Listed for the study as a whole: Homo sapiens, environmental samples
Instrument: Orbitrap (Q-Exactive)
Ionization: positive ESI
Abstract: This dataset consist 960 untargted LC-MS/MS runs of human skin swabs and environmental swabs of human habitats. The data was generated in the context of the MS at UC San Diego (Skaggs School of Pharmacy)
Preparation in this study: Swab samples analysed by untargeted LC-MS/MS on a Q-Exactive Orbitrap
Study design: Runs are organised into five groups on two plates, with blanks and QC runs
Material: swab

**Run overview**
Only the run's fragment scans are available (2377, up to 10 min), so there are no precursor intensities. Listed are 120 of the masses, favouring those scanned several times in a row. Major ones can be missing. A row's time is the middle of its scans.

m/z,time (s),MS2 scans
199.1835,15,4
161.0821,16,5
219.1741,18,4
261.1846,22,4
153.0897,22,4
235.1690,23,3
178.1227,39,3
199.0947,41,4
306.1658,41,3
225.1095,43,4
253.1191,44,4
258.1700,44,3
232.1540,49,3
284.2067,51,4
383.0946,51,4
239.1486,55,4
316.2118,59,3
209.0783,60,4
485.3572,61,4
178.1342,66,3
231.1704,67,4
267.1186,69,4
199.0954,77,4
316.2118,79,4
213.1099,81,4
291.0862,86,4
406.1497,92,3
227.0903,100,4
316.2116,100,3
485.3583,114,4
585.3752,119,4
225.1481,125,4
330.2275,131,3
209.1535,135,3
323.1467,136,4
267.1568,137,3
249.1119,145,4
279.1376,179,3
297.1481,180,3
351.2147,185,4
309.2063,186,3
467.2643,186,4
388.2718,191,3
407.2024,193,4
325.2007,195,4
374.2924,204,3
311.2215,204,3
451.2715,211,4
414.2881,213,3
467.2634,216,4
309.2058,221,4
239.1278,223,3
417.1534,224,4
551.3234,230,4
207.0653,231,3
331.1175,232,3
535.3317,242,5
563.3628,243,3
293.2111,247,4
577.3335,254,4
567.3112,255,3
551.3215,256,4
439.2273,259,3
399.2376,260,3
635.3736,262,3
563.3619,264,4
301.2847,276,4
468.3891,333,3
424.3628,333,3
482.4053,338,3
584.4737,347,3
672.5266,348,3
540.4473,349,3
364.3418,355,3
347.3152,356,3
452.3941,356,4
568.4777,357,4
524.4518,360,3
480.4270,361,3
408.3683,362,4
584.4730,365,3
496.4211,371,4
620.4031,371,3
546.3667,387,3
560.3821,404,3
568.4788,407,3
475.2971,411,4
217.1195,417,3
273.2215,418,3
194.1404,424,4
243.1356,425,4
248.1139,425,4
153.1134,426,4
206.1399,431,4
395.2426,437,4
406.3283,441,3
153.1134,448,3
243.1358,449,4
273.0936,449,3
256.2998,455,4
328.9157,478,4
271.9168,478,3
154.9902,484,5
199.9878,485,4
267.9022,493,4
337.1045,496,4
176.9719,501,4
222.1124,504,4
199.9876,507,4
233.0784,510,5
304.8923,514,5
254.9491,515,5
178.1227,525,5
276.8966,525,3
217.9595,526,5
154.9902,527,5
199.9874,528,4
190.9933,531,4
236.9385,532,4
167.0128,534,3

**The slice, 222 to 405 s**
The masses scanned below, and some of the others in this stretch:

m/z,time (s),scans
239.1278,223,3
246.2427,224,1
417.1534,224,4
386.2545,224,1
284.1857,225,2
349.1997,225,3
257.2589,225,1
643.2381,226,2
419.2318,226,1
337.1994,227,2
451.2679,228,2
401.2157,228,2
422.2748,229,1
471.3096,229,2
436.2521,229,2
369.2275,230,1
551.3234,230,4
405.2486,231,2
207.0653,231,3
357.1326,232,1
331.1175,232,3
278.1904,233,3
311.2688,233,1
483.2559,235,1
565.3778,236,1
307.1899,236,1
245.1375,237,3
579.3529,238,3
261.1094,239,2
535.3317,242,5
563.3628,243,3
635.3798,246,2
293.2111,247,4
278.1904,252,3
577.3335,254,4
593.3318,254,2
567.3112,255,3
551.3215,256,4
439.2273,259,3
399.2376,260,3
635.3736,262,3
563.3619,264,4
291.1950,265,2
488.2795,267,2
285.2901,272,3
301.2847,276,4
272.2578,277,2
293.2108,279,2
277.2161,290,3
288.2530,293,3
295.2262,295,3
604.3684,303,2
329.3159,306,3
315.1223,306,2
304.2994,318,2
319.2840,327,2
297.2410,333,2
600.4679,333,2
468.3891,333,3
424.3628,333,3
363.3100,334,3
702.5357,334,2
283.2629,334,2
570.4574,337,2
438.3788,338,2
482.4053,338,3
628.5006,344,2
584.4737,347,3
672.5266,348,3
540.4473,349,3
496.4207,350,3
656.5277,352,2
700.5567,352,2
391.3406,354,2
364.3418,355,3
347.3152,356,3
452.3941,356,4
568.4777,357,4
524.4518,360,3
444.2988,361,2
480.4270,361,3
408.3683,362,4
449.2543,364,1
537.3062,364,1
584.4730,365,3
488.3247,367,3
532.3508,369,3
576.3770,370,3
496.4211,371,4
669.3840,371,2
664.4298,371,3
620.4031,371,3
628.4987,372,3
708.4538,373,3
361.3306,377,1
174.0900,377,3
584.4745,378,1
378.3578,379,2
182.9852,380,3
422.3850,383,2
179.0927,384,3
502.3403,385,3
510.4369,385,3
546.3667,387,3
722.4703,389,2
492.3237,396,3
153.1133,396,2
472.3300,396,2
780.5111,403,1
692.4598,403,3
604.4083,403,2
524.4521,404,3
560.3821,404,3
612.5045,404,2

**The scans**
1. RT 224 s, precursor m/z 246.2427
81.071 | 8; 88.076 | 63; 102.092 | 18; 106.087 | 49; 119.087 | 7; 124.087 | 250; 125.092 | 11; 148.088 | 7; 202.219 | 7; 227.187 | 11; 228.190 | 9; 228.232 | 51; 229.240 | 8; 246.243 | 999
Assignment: Ion formula C14H32NO2+; adduct and structure open.

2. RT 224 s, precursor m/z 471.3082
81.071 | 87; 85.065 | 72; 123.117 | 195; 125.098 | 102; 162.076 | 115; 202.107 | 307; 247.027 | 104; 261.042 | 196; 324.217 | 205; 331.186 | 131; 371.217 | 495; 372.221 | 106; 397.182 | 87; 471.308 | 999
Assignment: Best ion formula, uncertain: C24H43N2O7+. This scan alone may not settle the call.
Peak formulas, by exact mass:
  81.071: C6H9+
  85.065: C5H9O+
  123.117: C9H15+
  162.076: C6H12NO4+
  202.107: C9H16NO4+
  324.217: C18H30NO4+
  331.186: C15H27N2O6+
  371.217: C18H31N2O6+
  471.308: precursor

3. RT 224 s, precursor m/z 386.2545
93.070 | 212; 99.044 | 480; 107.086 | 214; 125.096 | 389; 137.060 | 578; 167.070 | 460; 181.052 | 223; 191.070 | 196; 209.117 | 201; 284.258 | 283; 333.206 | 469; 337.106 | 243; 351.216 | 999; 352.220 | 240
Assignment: Best ion formula, uncertain: C20H36NO6+. This scan alone may not settle the call.
Peak formulas, by exact mass:
  93.070: C7H9+
  99.044: C5H7O2+
  107.086: C8H11+
  125.096: C8H13O+
  137.060: C8H9O2+
  167.070: C9H11O3+
  191.070: C11H11O3+
  209.117: C12H17O3+
  284.258: C17H34NO2+
  333.206: C20H29O4+ loss of 2 H2O + NH3
  351.216: C20H31O5+ loss of H2O + NH3

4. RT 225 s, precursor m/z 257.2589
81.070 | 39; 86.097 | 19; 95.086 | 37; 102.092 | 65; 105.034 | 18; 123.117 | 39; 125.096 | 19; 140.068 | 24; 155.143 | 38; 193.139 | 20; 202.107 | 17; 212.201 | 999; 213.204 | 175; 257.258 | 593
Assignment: Likely N-[3-(dimethylamino)propyl]decanamide, CCCCCCCCCC(=O)NCCCN(C)C (C15H32N2O, [M+H]+). Likely class: Fatty Acyls.
Possible structures for C15H32N2O [M+H]+ (probability):
  N-[3-(dimethylamino)propyl]decanamide, CCCCCCCCCC(=O)NCCCN(C)C, p=0.78
  none of these, p=0.22
Peak formulas, by exact mass:
  102.092: C5H12NO+
  212.201: C13H26NO+ loss of C2H7N
  257.258: precursor

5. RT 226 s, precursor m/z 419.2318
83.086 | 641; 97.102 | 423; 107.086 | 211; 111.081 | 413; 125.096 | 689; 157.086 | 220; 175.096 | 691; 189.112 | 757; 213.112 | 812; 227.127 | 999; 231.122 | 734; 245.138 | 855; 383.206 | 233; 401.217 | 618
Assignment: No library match. Formula: undetermined. Low-mass fragments fit 125.096 C8H13O+, 111.081 C7H11O+, 107.086 C8H11+, 97.102 C7H13+, 83.086 C6H11+.

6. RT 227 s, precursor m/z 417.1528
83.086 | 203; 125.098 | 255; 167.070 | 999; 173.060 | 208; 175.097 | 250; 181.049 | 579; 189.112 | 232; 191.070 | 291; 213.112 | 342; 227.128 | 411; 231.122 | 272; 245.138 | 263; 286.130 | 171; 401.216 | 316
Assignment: Best ion formula, uncertain: C22H25O8+.
Peak formulas, by exact mass:
  83.086: C6H11+
  167.070: C9H11O3+
  173.060: C11H9O2+
  175.097: C8H15O4+
  181.049: C9H9O4+
  189.112: C9H17O4+
  191.070: C11H11O3+
  213.112: C11H17O4+
  227.128: C12H19O4+
  231.122: C11H19O5+

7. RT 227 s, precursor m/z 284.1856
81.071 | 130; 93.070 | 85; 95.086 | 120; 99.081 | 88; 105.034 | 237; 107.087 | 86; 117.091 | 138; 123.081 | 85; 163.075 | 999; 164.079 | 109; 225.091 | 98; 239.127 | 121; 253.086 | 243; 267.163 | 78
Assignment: Ion formula C15H26NO4+; adduct and structure open. Much of the strong signal is not assigned to this ion.

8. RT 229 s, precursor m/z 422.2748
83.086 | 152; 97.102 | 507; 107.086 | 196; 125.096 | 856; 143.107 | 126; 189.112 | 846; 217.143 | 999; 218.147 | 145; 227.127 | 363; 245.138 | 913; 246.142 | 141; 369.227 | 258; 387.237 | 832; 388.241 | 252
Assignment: Best ion formula, uncertain: C20H40NO8+.
Peak formulas, by exact mass:
  83.086: C6H11+
  97.102: C7H13+
  107.086: C8H11+
  125.096: C8H13O+
  143.107: C8H15O2+
  189.112: C9H17O4+
  217.143: C11H21O4+
  227.127: C12H19O4+
  245.138: C12H21O5+
  369.227: C20H33O6+ loss of 2 H2O + NH3
  387.237: C20H35O7+ loss of H2O + NH3

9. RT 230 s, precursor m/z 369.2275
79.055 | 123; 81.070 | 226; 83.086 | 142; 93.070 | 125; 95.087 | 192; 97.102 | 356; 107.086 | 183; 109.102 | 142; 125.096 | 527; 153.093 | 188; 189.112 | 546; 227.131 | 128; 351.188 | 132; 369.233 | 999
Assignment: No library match. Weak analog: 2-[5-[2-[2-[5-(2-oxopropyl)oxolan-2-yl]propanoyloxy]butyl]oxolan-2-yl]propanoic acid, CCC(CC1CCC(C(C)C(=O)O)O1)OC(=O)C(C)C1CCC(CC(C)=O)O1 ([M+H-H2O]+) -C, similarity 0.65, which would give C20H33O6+. Ranked ion formulas (unconfirmed): C20H33O6+ 0.46. Low-mass fragments fit 125.096 C8H13O+, 109.102 C8H13+, 107.086 C8H11+, 97.102 C7H13+, 93.070 C7H9+, 83.086 C6H11+, 81.070 C6H9+, 79.055 C6H7+.

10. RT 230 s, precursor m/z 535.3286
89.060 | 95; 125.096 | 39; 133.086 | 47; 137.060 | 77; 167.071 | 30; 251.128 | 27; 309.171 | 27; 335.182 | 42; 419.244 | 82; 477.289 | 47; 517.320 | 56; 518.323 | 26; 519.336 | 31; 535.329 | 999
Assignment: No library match. Formula: undetermined. Neutral losses: H2O to 517.320. Low-mass fragments fit 133.086 C6H13O3+, 89.060 C4H9O2+. Commonly read as 133.086 (polyethylene glycol unit), 89.060 (polyethylene glycol unit), though other structures fit.

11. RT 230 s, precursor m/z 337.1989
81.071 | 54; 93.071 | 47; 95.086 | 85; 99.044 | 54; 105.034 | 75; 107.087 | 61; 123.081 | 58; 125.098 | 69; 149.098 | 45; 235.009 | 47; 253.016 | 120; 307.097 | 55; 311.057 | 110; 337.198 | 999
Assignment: Ion formula C17H30NaO5+; adduct and structure open. This ion alone may not settle the call.

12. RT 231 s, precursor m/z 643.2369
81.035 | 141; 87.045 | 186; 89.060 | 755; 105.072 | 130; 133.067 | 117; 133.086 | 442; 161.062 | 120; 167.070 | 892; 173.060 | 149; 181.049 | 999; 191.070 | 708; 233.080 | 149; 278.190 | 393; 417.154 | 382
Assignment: Ion C33H39O13+, likely [M+H]+ of C33H38O13; structure open.
Peak formulas, by exact mass:
  87.045: C4H7O2+
  89.060: C4H9O2+
  133.086: C6H13O3+
  167.070: C9H11O3+
  173.060: C11H9O2+
  181.049: C9H9O4+
  191.070: C11H11O3+
  233.080: C13H13O4+
  417.154: C22H25O8+

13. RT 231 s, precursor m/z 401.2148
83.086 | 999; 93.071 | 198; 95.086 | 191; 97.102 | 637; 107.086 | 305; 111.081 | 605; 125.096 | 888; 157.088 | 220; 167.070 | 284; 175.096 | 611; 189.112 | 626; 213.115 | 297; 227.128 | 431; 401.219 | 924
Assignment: Tentatively (AA-BD)2 cylic, O=C1CCCCC(=O)OCCCCOC(=O)CCCCC(=O)OCCCCO1 or a related isomer (C20H32O8, [M+H]+). This scan alone may not settle the call.
Possible structures (probability):
  (AA-BD)2 cylic, O=C1CCCCC(=O)OCCCCOC(=O)CCCCC(=O)OCCCCO1 as [M+H]+, p=0.40
  (AA-BD)2 linear, O=C(O)CCCCC(=O)OCCCCOC(=O)CCCCC(=O)OCCCCO as [M+H-H2O]+, p=0.03
  none of these, p=0.57
Peak formulas, by exact mass:
  83.086: C6H11+
  95.086: C7H11+
  97.102: C7H13+
  107.086: C8H11+
  111.081: C7H11O+
  125.096: C8H13O+
  167.070: C9H11O3+
  175.096: C8H15O4+
  189.112: C9H17O4+
  227.128: C12H19O4+
  401.219: precursor

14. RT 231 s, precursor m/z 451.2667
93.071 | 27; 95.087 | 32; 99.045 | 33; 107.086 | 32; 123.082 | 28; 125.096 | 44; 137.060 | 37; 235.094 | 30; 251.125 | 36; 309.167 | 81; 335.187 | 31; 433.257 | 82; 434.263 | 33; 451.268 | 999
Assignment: Best ion formula, uncertain: C23H40NaO7+. This spectrum alone may not be enough to confirm it.
Peak formulas, by exact mass:
  99.045: C5H7O2+
  107.086: C8H11+
  125.096: C8H13O+
  137.060: C8H9O2+
  235.094: C11H16NaO4+
  251.125: C12H20NaO4+
  309.167: C15H26NaO5+
  433.257: C23H38NaO6+ loss of H2O
  451.268: precursor

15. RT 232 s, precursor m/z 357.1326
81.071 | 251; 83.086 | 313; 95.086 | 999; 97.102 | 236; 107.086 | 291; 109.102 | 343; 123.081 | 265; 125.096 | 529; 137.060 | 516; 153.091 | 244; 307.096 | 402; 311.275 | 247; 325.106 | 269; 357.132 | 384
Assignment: Ion C20H21O6+, likely [M+H]+ of C20H20O6; structure open.

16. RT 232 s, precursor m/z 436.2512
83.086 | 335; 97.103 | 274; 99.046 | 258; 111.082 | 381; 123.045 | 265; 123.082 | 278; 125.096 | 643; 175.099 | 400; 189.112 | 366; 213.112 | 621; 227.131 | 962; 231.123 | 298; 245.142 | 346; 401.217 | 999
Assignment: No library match. Formula: undetermined. Low-mass fragments fit 125.096 C8H13O+, 83.086 C6H11+.

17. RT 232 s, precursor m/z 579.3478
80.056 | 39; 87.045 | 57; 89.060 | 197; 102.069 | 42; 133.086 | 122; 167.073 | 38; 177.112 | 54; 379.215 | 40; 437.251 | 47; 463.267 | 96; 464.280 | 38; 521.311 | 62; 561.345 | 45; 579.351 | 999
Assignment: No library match. Formula: undetermined. Low-mass fragments fit 133.086 C6H13O3+, 89.060 C4H9O2+, 87.045 C4H7O2+. Commonly read as 133.086 (polyethylene glycol unit), 89.060 (polyethylene glycol unit), though other structures fit.

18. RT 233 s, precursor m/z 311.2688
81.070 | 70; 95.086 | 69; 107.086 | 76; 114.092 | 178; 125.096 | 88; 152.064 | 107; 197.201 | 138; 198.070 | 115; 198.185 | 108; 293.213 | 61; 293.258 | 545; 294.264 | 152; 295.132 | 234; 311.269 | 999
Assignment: Best ion formula, uncertain: C18H35N2O2+. This scan alone may not settle the call.
Peak formulas, by exact mass:
  81.070: C6H9+
  95.086: C7H11+
  107.086: C8H11+
  114.092: C6H12NO+
  125.096: C8H13O+
  197.201: C12H25N2+
  198.185: C12H24NO+
  293.258: C18H33N2O+ loss of H2O
  311.269: precursor

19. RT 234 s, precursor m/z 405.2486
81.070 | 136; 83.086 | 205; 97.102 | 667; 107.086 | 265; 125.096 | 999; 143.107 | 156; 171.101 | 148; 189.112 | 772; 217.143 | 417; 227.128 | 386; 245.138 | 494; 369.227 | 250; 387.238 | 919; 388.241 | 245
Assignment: Best ion formula, uncertain: C20H37O8+.
Peak formulas, by exact mass:
  81.070: C6H9+
  83.086: C6H11+
  97.102: C7H13+
  107.086: C8H11+
  125.096: C8H13O+
  143.107: C8H15O2+
  171.101: C9H15O3+
  189.112: C9H17O4+
  217.143: C11H21O4+
  227.128: C12H19O4+
  245.138: C12H21O5+
  369.227: C20H33O6+ loss of 2 H2O
  387.238: C20H35O7+ loss of H2O

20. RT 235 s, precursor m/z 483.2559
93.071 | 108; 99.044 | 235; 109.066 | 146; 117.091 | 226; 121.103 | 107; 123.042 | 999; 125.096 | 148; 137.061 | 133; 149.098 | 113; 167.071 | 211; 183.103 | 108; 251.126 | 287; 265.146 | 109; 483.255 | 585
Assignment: Ion C23H40NaO9+, likely [M+Na]+ of C23H40O9; structure open. This ion alone may not settle the call.
Peak formulas, by exact mass:
  99.044: C5H7O2+
  117.091: C6H13O2+
  123.042: C5H8NaO2+
  125.096: C8H13O+
  167.071: C9H11O3+
  251.126: C12H20NaO4+
  483.255: precursor

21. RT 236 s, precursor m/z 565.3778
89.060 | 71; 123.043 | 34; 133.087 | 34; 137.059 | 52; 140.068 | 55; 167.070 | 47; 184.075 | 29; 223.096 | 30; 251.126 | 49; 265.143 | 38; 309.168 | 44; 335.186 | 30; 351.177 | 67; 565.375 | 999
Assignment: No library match. Formula: undetermined. Low-mass fragments fit 89.060 C4H9O2+. Commonly read as 89.060 (polyethylene glycol unit), though other structures fit.

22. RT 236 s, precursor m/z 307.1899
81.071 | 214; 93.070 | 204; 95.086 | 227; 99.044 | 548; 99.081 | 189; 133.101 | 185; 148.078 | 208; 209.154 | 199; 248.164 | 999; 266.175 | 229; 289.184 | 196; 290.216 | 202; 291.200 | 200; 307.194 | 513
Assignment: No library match. Formula: undetermined. Low-mass fragments fit 133.101 C10H13+, 99.081 C6H11O+, 99.044 C5H7O2+, 95.086 C7H11+, 93.070 C7H9+, 81.071 C6H9+.

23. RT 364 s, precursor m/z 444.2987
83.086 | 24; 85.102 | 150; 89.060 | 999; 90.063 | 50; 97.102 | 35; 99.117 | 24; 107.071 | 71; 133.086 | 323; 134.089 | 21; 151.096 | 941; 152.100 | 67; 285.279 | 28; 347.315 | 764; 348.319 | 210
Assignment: Likely 2-[2-(2-tetradecoxyethoxy)ethoxy]ethyl hydrogen sulfate, CCCCCCCCCCCCCCOCCOCCOCCOS(=O)(=O)O or a close isomer (C20H42O7S, [M+NH4]+). Likely class: Organic sulfuric acids and derivatives.
Peak formulas, by exact mass:
  85.102: C6H13+
  89.060: C4H9O2+
  107.071: C4H11O3+
  133.086: C6H13O3+
  151.096: C6H15O4+
  347.315: C20H43O4+ loss of H3NO3S

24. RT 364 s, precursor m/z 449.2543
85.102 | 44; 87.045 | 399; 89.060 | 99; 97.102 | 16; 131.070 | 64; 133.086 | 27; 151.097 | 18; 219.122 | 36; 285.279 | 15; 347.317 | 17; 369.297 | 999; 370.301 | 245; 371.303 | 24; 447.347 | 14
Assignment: Comes out with scan 23, and the two masses fit one molecule, C20H42O7S, as [M+NH4]+ there and [M+Na]+ here. Likely 2-[2-(2-tetradecoxyethoxy)ethoxy]ethyl hydrogen sulfate, CCCCCCCCCCCCCCOCCOCCOCCOS(=O)(=O)O or a close isomer (C20H42O7S, [M+Na]+).
Peak formulas, by exact mass:
  85.102: C6H13+
  87.045: C4H7O2+
  89.060: C4H9O2+
  131.070: C6H11O3+
  369.297: C20H42NaO4+ loss of SO3

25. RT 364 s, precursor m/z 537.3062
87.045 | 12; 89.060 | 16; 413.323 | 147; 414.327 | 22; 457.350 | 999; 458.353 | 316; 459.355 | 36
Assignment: Likely CCCCCCCCCCCCCCOCCOCCOCCOCCOCCOS(=O)(=O)O or a close isomer (C24H50O9S, [M+Na]+). Likely class: Organic sulfuric acids and derivatives.
Peak formulas, by exact mass:
  413.323: C22H46NaO5+
  457.350: C24H50NaO6+ loss of SO3

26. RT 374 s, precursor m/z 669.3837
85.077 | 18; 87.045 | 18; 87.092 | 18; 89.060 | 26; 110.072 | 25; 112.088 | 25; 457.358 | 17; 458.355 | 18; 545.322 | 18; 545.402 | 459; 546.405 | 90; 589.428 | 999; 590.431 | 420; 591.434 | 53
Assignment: Tentatively CCCCCCCCCCCCCCOCCOCCOCCOCCOCCOCCOCCOCCOS(=O)(=O)O or a related isomer (C30H62O12S, [M+Na]+).
Peak formulas, by exact mass:
  545.402: C28H58NaO8+
  589.428: C30H62NaO9+ loss of SO3

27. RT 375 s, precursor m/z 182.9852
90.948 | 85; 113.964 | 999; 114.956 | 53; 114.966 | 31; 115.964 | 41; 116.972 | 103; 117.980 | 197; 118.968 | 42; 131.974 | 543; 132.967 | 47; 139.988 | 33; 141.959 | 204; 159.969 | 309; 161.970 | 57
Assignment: Reads as inorganic or metal-containing ion.

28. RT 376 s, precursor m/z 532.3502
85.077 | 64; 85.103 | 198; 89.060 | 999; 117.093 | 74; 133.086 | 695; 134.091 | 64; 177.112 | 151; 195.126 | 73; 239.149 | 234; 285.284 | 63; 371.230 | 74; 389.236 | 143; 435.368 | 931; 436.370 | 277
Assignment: Comes out with scan 25, and the two masses fit one molecule, C24H50O9S, as [M+Na]+ there and [M+NH4]+ here. Tentatively CCCCCCCCCCCCCCOCCOCCOCCOCCOCCOS(=O)(=O)O or a related isomer (C24H50O9S, [M+NH4]+).
Peak formulas, by exact mass:
  89.060: C4H9O2+
  133.086: C6H13O3+
  177.112: C8H17O4+
  239.149: C10H23O6+
  435.368: C24H51O6+ loss of H3NO3S

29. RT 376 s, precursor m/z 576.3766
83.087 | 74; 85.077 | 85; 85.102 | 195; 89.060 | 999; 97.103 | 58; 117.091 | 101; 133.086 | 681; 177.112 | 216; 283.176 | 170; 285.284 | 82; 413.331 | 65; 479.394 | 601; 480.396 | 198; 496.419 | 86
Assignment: Tentatively CCCCCCCCCCCCCCOCCOCCOCCOCCOCCOCCOS(=O)(=O)O or a related isomer (C26H54O10S, [M+NH4]+). Likely class: Organic sulfuric acids and derivatives.
Peak formulas, by exact mass:
  85.102: C6H13+
  89.060: C4H9O2+
  117.091: C6H13O2+
  133.086: C6H13O3+
  177.112: C8H17O4+
  283.176: C12H27O7+
  479.394: C26H55O7+ loss of H3NO3S

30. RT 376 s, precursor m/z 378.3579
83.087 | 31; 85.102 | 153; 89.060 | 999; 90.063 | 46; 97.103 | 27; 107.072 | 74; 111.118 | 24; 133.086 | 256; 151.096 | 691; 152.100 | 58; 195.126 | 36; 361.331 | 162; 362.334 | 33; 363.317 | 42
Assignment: Tentatively 2-[2-(2-pentadecoxyethoxy)ethoxy]ethanol, CCCCCCCCCCCCCCCOCCOCCOCCO or a related isomer (C21H44O4, [M+NH4]+). Likely class: Organooxygen compounds.
Peak formulas, by exact mass:
  85.102: C6H13+
  151.096: C6H15O4+
  361.331: C21H45O4+ loss of NH3

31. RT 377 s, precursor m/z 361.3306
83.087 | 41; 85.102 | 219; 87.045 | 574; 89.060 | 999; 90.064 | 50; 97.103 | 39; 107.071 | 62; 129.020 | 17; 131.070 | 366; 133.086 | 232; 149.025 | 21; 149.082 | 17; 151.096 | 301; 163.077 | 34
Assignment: Comes out with scan 30, and the two masses fit one molecule, C21H44O4, as [M+NH4]+ there and [M+H]+ here. Tentatively 2-[2-(2-pentadecoxyethoxy)ethoxy]ethanol, CCCCCCCCCCCCCCCOCCOCCOCCO or a related isomer (C21H44O4, [M+H]+).
Peak formulas, by exact mass:
  85.102: C6H13+
  87.045: C4H7O2+
  107.071: C4H11O3+
  131.070: C6H11O3+
  151.096: C6H15O4+

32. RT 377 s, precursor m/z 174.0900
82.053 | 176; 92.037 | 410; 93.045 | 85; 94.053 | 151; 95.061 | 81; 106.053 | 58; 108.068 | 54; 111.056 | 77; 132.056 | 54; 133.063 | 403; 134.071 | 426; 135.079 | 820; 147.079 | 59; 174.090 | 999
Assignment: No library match. Formula: undetermined. Low-mass fragments fit 134.071 C7H8N3+, 132.056 C7H6N3+, 95.061 C5H7N2+.

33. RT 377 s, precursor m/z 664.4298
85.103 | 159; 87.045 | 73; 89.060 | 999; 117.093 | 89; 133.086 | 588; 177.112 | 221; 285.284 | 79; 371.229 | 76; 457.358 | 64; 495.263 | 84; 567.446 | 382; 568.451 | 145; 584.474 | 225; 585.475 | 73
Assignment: Elutes with scan 26, and the two masses fit one molecule, C30H62O12S, as [M+Na]+ there and [M+NH4]+ here. Tentatively CCCCCCCCCCCCCCOCCOCCOCCOCCOCCOCCOCCOCCOS(=O)(=O)O or a related isomer (C30H62O12S, [M+NH4]+). Likely class: Organic sulfuric acids and derivatives.
Peak formulas, by exact mass:
  87.045: C4H7O2+
  89.060: C4H9O2+
  133.086: C6H13O3+
  177.112: C8H17O4+
  371.229: C16H35O9+
  567.446: C30H63O9+ loss of H3NO3S

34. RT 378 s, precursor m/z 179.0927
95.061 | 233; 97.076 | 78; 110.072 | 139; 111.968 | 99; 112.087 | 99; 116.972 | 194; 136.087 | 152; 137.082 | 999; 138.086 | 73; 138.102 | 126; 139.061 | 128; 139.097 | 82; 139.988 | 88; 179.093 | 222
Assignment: Ion C8H11N4O+, likely [M+H]+ of C8H10N4O; structure open.
Peak formulas, by exact mass:
  95.061: C5H7N2+ loss of C3H4N2O
  97.076: C5H9N2+ loss of C3H2N2O
  110.072: C5H8N3+ loss of C3H3NO
  112.087: C5H10N3+ loss of C3HNO
  136.087: C7H10N3+ loss of HNCO
  137.082: C6H9N4+ loss of C2H2O
  139.061: C5H7N4O+ loss of C3H4
  179.093: precursor

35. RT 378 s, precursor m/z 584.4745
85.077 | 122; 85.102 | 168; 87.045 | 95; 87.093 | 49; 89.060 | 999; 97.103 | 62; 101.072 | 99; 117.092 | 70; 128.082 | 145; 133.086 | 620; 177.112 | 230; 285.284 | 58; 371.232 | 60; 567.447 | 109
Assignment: Tentatively CCCCCCCCCCCCCCOCCOCCOCCOCCOCCOCCOCCOCCO or a related isomer (C30H62O9, [M+NH4]+). Likely class: Organooxygen compounds.
Peak formulas, by exact mass:
  85.102: C6H13+
  87.045: C4H7O2+
  89.060: C4H9O2+
  133.086: C6H13O3+
  177.112: C8H17O4+
  567.447: C30H63O9+ loss of NH3

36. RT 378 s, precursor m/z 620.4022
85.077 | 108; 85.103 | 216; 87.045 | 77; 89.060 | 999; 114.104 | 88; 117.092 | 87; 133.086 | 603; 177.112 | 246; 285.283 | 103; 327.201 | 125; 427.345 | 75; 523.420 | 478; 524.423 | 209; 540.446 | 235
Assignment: Likely CCCCCCCCCCCCCCOCCOCCOCCOCCOCCOCCOCCOS(=O)(=O)O or a close isomer (C28H58O11S, [M+NH4]+). Likely class: Organic sulfuric acids and derivatives.
Peak formulas, by exact mass:
  89.060: C4H9O2+
  133.086: C6H13O3+
  177.112: C8H17O4+
  523.420: C28H59O8+ loss of H3NO3S

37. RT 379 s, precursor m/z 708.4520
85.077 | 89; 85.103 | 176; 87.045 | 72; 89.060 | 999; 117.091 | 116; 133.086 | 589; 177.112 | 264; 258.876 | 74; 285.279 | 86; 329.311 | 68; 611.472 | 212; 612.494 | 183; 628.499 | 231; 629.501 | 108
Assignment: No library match. Formula: undetermined. Low-mass fragments fit 133.086 C6H13O3+, 117.091 C6H13O2+, 89.060 C4H9O2+, 85.077 C4H9N2+. Commonly read as 133.086 (polyethylene glycol unit), 89.060 (polyethylene glycol unit), though other structures fit.

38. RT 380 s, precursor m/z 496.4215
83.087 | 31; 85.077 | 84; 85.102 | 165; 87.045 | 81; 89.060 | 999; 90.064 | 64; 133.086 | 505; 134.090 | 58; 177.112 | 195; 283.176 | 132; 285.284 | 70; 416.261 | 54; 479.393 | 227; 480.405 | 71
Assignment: Tentatively 3,6,9,12,15,18-Hexaoxadotriacontan-1-ol, CCCCCCCCCCCCCCOCCOCCOCCOCCOCCOCCO or a related isomer (C26H54O7, [M+NH4]+). Likely class: Organooxygen compounds.
Peak formulas, by exact mass:
  85.102: C6H13+
  283.176: C12H27O7+
  479.393: C26H55O7+ loss of NH3

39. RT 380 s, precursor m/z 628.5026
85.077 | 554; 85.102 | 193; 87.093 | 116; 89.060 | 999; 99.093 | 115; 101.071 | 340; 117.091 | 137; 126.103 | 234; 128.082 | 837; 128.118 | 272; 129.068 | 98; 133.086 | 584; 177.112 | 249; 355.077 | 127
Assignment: Best ion formula, uncertain: C32H70NO10+. This scan alone may not settle the call.

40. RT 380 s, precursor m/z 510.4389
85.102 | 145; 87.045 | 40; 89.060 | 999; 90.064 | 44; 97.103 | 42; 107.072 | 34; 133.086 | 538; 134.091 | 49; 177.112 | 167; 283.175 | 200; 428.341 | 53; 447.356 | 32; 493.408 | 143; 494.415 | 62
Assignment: Tentatively CCCCCCCCCCCCCCCOCCOCCOCCOCCOCCOCCO or a related isomer (C27H56O7, [M+NH4]+). Likely class: Organooxygen compounds.
Peak formulas, by exact mass:
  85.102: C6H13+
  283.175: C12H27O7+

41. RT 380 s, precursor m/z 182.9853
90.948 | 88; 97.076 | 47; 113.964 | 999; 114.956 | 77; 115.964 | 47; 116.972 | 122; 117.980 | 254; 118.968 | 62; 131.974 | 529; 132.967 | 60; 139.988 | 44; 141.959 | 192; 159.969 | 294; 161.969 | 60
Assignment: Reads as inorganic or metal-containing ion.

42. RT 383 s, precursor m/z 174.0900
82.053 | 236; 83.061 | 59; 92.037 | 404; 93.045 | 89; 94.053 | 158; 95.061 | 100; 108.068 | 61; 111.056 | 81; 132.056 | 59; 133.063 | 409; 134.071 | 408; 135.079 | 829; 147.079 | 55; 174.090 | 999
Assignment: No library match. Formula: undetermined. Low-mass fragments fit 134.071 C7H8N3+, 132.056 C7H6N3+.

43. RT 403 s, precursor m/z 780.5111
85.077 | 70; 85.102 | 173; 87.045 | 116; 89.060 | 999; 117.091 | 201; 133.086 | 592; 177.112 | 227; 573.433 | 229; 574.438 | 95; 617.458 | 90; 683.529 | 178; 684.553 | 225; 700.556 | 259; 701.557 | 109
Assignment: Best ion formula, uncertain: C36H78NO14S+. This scan alone may not settle the call.
Possible structures for C36H74O14S [M+NH4]+ (probability):
  CCCCCCCCCCCCCCCCOCCOCCOCCOCCOCCOCCOCCOCCOCCOCCOS(=O)(=O)O, p=0.31
  none of these, p=0.69
Peak formulas, by exact mass:
  85.102: C6H13+
  87.045: C4H7O2+
  89.060: C4H9O2+
  117.091: C6H13O2+
  133.086: C6H13O3+
  177.112: C8H17O4+
  683.529: C36H75O11+ loss of H3NO3S

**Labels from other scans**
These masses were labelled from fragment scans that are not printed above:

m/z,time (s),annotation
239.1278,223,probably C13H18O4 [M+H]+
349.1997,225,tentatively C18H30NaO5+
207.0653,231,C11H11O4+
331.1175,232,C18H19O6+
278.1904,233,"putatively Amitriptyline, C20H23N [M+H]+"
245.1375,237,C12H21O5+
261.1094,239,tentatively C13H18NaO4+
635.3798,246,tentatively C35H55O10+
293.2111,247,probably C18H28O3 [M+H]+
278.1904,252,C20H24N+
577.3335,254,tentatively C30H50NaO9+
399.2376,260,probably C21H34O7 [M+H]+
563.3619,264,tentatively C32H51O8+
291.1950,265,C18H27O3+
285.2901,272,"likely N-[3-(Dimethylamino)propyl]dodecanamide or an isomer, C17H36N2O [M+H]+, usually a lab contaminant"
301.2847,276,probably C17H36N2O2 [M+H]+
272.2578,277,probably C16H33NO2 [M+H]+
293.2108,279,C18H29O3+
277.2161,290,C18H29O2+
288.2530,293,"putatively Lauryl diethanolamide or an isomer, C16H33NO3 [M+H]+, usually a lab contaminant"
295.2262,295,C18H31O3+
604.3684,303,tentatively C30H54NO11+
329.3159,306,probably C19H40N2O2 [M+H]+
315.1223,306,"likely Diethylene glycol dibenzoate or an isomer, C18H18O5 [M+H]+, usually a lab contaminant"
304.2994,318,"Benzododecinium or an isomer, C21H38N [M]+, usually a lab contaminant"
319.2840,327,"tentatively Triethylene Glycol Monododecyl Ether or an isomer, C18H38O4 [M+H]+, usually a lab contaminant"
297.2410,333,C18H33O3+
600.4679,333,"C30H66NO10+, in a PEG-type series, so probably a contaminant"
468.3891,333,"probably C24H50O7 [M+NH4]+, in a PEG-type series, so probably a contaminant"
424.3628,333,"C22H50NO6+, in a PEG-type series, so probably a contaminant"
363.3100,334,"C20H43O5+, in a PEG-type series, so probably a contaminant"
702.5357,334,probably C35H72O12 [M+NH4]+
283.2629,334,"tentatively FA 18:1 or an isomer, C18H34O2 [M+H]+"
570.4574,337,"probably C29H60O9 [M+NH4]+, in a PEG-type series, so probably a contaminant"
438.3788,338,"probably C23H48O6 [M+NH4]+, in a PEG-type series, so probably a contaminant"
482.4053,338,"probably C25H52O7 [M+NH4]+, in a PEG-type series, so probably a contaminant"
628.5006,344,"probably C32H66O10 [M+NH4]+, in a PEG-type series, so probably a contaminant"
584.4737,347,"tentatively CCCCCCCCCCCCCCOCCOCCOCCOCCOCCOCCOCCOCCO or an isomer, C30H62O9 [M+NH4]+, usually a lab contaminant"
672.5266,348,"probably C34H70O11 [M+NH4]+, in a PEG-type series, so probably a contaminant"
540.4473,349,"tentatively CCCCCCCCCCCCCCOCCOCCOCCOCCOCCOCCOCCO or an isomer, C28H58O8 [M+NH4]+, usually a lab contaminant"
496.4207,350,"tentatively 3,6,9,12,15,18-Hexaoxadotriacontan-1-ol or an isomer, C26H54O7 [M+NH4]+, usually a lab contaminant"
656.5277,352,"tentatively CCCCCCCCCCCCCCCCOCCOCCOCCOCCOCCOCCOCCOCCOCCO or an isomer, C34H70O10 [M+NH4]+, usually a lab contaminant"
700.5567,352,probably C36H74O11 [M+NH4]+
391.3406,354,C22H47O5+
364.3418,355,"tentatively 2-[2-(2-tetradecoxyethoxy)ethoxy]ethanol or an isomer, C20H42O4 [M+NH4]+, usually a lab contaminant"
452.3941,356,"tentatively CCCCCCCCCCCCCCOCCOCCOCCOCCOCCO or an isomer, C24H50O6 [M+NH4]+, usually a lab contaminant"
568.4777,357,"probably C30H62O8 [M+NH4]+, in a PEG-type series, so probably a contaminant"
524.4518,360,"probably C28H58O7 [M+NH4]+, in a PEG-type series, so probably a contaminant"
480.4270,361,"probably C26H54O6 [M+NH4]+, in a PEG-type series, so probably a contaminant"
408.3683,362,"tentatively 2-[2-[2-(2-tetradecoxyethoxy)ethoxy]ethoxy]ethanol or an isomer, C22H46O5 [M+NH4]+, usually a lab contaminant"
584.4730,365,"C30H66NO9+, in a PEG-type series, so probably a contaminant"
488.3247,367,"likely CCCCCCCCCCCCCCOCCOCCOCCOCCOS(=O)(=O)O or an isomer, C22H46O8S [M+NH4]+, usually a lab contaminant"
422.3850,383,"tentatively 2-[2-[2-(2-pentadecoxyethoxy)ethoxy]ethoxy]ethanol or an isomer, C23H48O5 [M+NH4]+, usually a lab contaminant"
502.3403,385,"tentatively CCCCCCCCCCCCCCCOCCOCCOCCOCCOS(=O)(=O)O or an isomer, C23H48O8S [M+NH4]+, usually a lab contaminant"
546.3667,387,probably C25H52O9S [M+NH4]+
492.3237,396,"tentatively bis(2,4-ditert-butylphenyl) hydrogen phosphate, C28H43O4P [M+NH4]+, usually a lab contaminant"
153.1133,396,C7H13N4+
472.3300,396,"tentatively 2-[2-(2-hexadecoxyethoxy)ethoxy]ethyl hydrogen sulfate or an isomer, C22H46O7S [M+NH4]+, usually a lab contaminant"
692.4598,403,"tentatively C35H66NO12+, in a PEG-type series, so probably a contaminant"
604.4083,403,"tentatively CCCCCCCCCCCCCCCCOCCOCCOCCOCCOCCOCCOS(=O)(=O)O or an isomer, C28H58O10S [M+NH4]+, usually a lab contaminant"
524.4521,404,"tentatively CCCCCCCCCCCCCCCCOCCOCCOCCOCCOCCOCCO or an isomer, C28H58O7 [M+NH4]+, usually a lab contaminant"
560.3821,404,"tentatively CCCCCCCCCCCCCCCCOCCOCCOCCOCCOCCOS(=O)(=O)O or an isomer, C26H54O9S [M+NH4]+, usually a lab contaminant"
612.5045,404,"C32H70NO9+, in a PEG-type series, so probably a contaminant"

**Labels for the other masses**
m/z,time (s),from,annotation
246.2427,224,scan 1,probably C14H32NO2+
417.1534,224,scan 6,tentatively C22H25O8+
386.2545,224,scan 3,tentatively C20H36NO6+
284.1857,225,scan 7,probably C15H26NO4+ (the spectrum may be mixed)
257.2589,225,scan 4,"likely N-[3-(dimethylamino)propyl]decanamide, C15H32N2O [M+H]+, usually a lab contaminant"
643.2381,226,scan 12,probably C33H38O13 [M+H]+
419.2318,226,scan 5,unassigned
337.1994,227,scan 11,probably C17H30NaO5+
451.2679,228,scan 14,tentatively C23H40NaO7+
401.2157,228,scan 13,"tentatively (AA-BD)2 cylic or an isomer, C20H32O8 [M+H]+, usually a lab contaminant"
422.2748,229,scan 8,tentatively C20H40NO8+
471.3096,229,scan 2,tentatively C24H43N2O7+
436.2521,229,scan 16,unassigned
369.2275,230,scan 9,unassigned
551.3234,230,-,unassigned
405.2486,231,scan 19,tentatively C20H37O8+
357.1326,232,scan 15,probably C20H20O6 [M+H]+
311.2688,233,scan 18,tentatively C18H35N2O2+
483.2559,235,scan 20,probably C23H40O9 [M+Na]+
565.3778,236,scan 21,unassigned
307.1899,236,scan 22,unassigned
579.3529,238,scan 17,unassigned
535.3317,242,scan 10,unassigned
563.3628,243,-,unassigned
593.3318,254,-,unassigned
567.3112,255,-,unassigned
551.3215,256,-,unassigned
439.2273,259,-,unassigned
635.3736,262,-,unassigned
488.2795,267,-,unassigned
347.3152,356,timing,"probably [M+H]+ of the molecule that gives 364.3418 (tentatively 2-[2-(2-tetradecoxyethoxy)ethoxy]ethanol or an isomer), usually a lab contaminant"
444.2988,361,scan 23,"likely 2-[2-(2-tetradecoxyethoxy)ethoxy]ethyl hydrogen sulfate or an isomer, C20H42O7S [M+NH4]+, usually a lab contaminant"
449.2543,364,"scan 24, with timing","probably [M+Na]+ of the molecule that gives 444.2988 (C20H42O7S), usually a lab contaminant"
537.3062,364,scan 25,"likely CCCCCCCCCCCCCCOCCOCCOCCOCCOCCOS(=O)(=O)O or an isomer, C24H50O9S [M+Na]+, usually a lab contaminant"
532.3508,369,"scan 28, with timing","probably [M+NH4]+ of the molecule that gives 537.3062 (likely CCCCCCCCCCCCCCOCCOCCOCCOCCOCCOS(=O)(=O)O or an isomer), usually a lab contaminant"
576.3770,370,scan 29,"tentatively CCCCCCCCCCCCCCOCCOCCOCCOCCOCCOCCOS(=O)(=O)O or an isomer, C26H54O10S [M+NH4]+, usually a lab contaminant"
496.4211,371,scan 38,"tentatively 3,6,9,12,15,18-Hexaoxadotriacontan-1-ol or an isomer, C26H54O7 [M+NH4]+, usually a lab contaminant"
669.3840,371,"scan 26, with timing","probably [M+Na]+ of the molecule that gives 664.4298 (C30H62O12S), usually a lab contaminant"
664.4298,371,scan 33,"tentatively CCCCCCCCCCCCCCOCCOCCOCCOCCOCCOCCOCCOCCOS(=O)(=O)O or an isomer, C30H62O12S [M+NH4]+, usually a lab contaminant"
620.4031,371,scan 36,"likely CCCCCCCCCCCCCCOCCOCCOCCOCCOCCOCCOCCOS(=O)(=O)O or an isomer, C28H58O11S [M+NH4]+, usually a lab contaminant"
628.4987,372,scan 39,"tentatively C32H70NO10+, in a PEG-type series, so probably a contaminant"
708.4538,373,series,"probably a PEG-type polymer or detergent, in a series 44.026 Da apart in neutral mass"
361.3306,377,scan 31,"tentatively 2-[2-(2-pentadecoxyethoxy)ethoxy]ethanol or an isomer, C21H44O4 [M+H]+, usually a lab contaminant"
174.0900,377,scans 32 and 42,unassigned
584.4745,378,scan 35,"tentatively CCCCCCCCCCCCCCOCCOCCOCCOCCOCCOCCOCCOCCO or an isomer, C30H62O9 [M+NH4]+, usually a lab contaminant"
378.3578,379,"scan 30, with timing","probably [M+NH4]+ of the molecule that gives 361.3306 (tentatively 2-[2-(2-pentadecoxyethoxy)ethoxy]ethanol or an isomer), usually a lab contaminant"
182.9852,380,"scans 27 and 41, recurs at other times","probably an inorganic or metal-containing ion (perhaps background, or a peak's tail)"
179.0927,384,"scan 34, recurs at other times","probably C8H10N4O [M+H]+ (perhaps background, or a peak's tail)"
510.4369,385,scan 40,"tentatively CCCCCCCCCCCCCCCOCCOCCOCCOCCOCCOCCO or an isomer, C27H56O7 [M+NH4]+, usually a lab contaminant"
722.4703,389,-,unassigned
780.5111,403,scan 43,"tentatively C36H78NO14S+, in a PEG-type series, so probably a contaminant"

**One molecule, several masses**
- At 355 s, 2 masses probably come from one molecule, tentatively 2-[2-(2-tetradecoxyethoxy)ethoxy]ethanol or an isomer (C20H42O4), usually a lab contaminant: 364.3418 [M+NH4]+ and 347.3152 [M+H]+.
- At 361 s, 2 masses probably come from one molecule, likely 2-[2-(2-tetradecoxyethoxy)ethoxy]ethyl hydrogen sulfate or an isomer (C20H42O7S), usually a lab contaminant: 444.2988 [M+NH4]+ and 449.2543 [M+Na]+.
- At 364 s, 2 masses probably come from one molecule, likely CCCCCCCCCCCCCCOCCOCCOCCOCCOCCOS(=O)(=O)O or an isomer (C24H50O9S), usually a lab contaminant: 537.3062 [M+Na]+ and 532.3508 [M+NH4]+.
- At 371 s, 2 masses probably come from one molecule, tentatively CCCCCCCCCCCCCCOCCOCCOCCOCCOCCOCCOCCOCCOS(=O)(=O)O or an isomer (C30H62O12S), usually a lab contaminant: 664.4298 [M+NH4]+ and 669.3840 [M+Na]+.
- At 377 s, 2 masses probably come from one molecule, tentatively 2-[2-(2-pentadecoxyethoxy)ethoxy]ethanol or an isomer (C21H44O4), usually a lab contaminant: 361.3306 [M+H]+ and 378.3578 [M+NH4]+.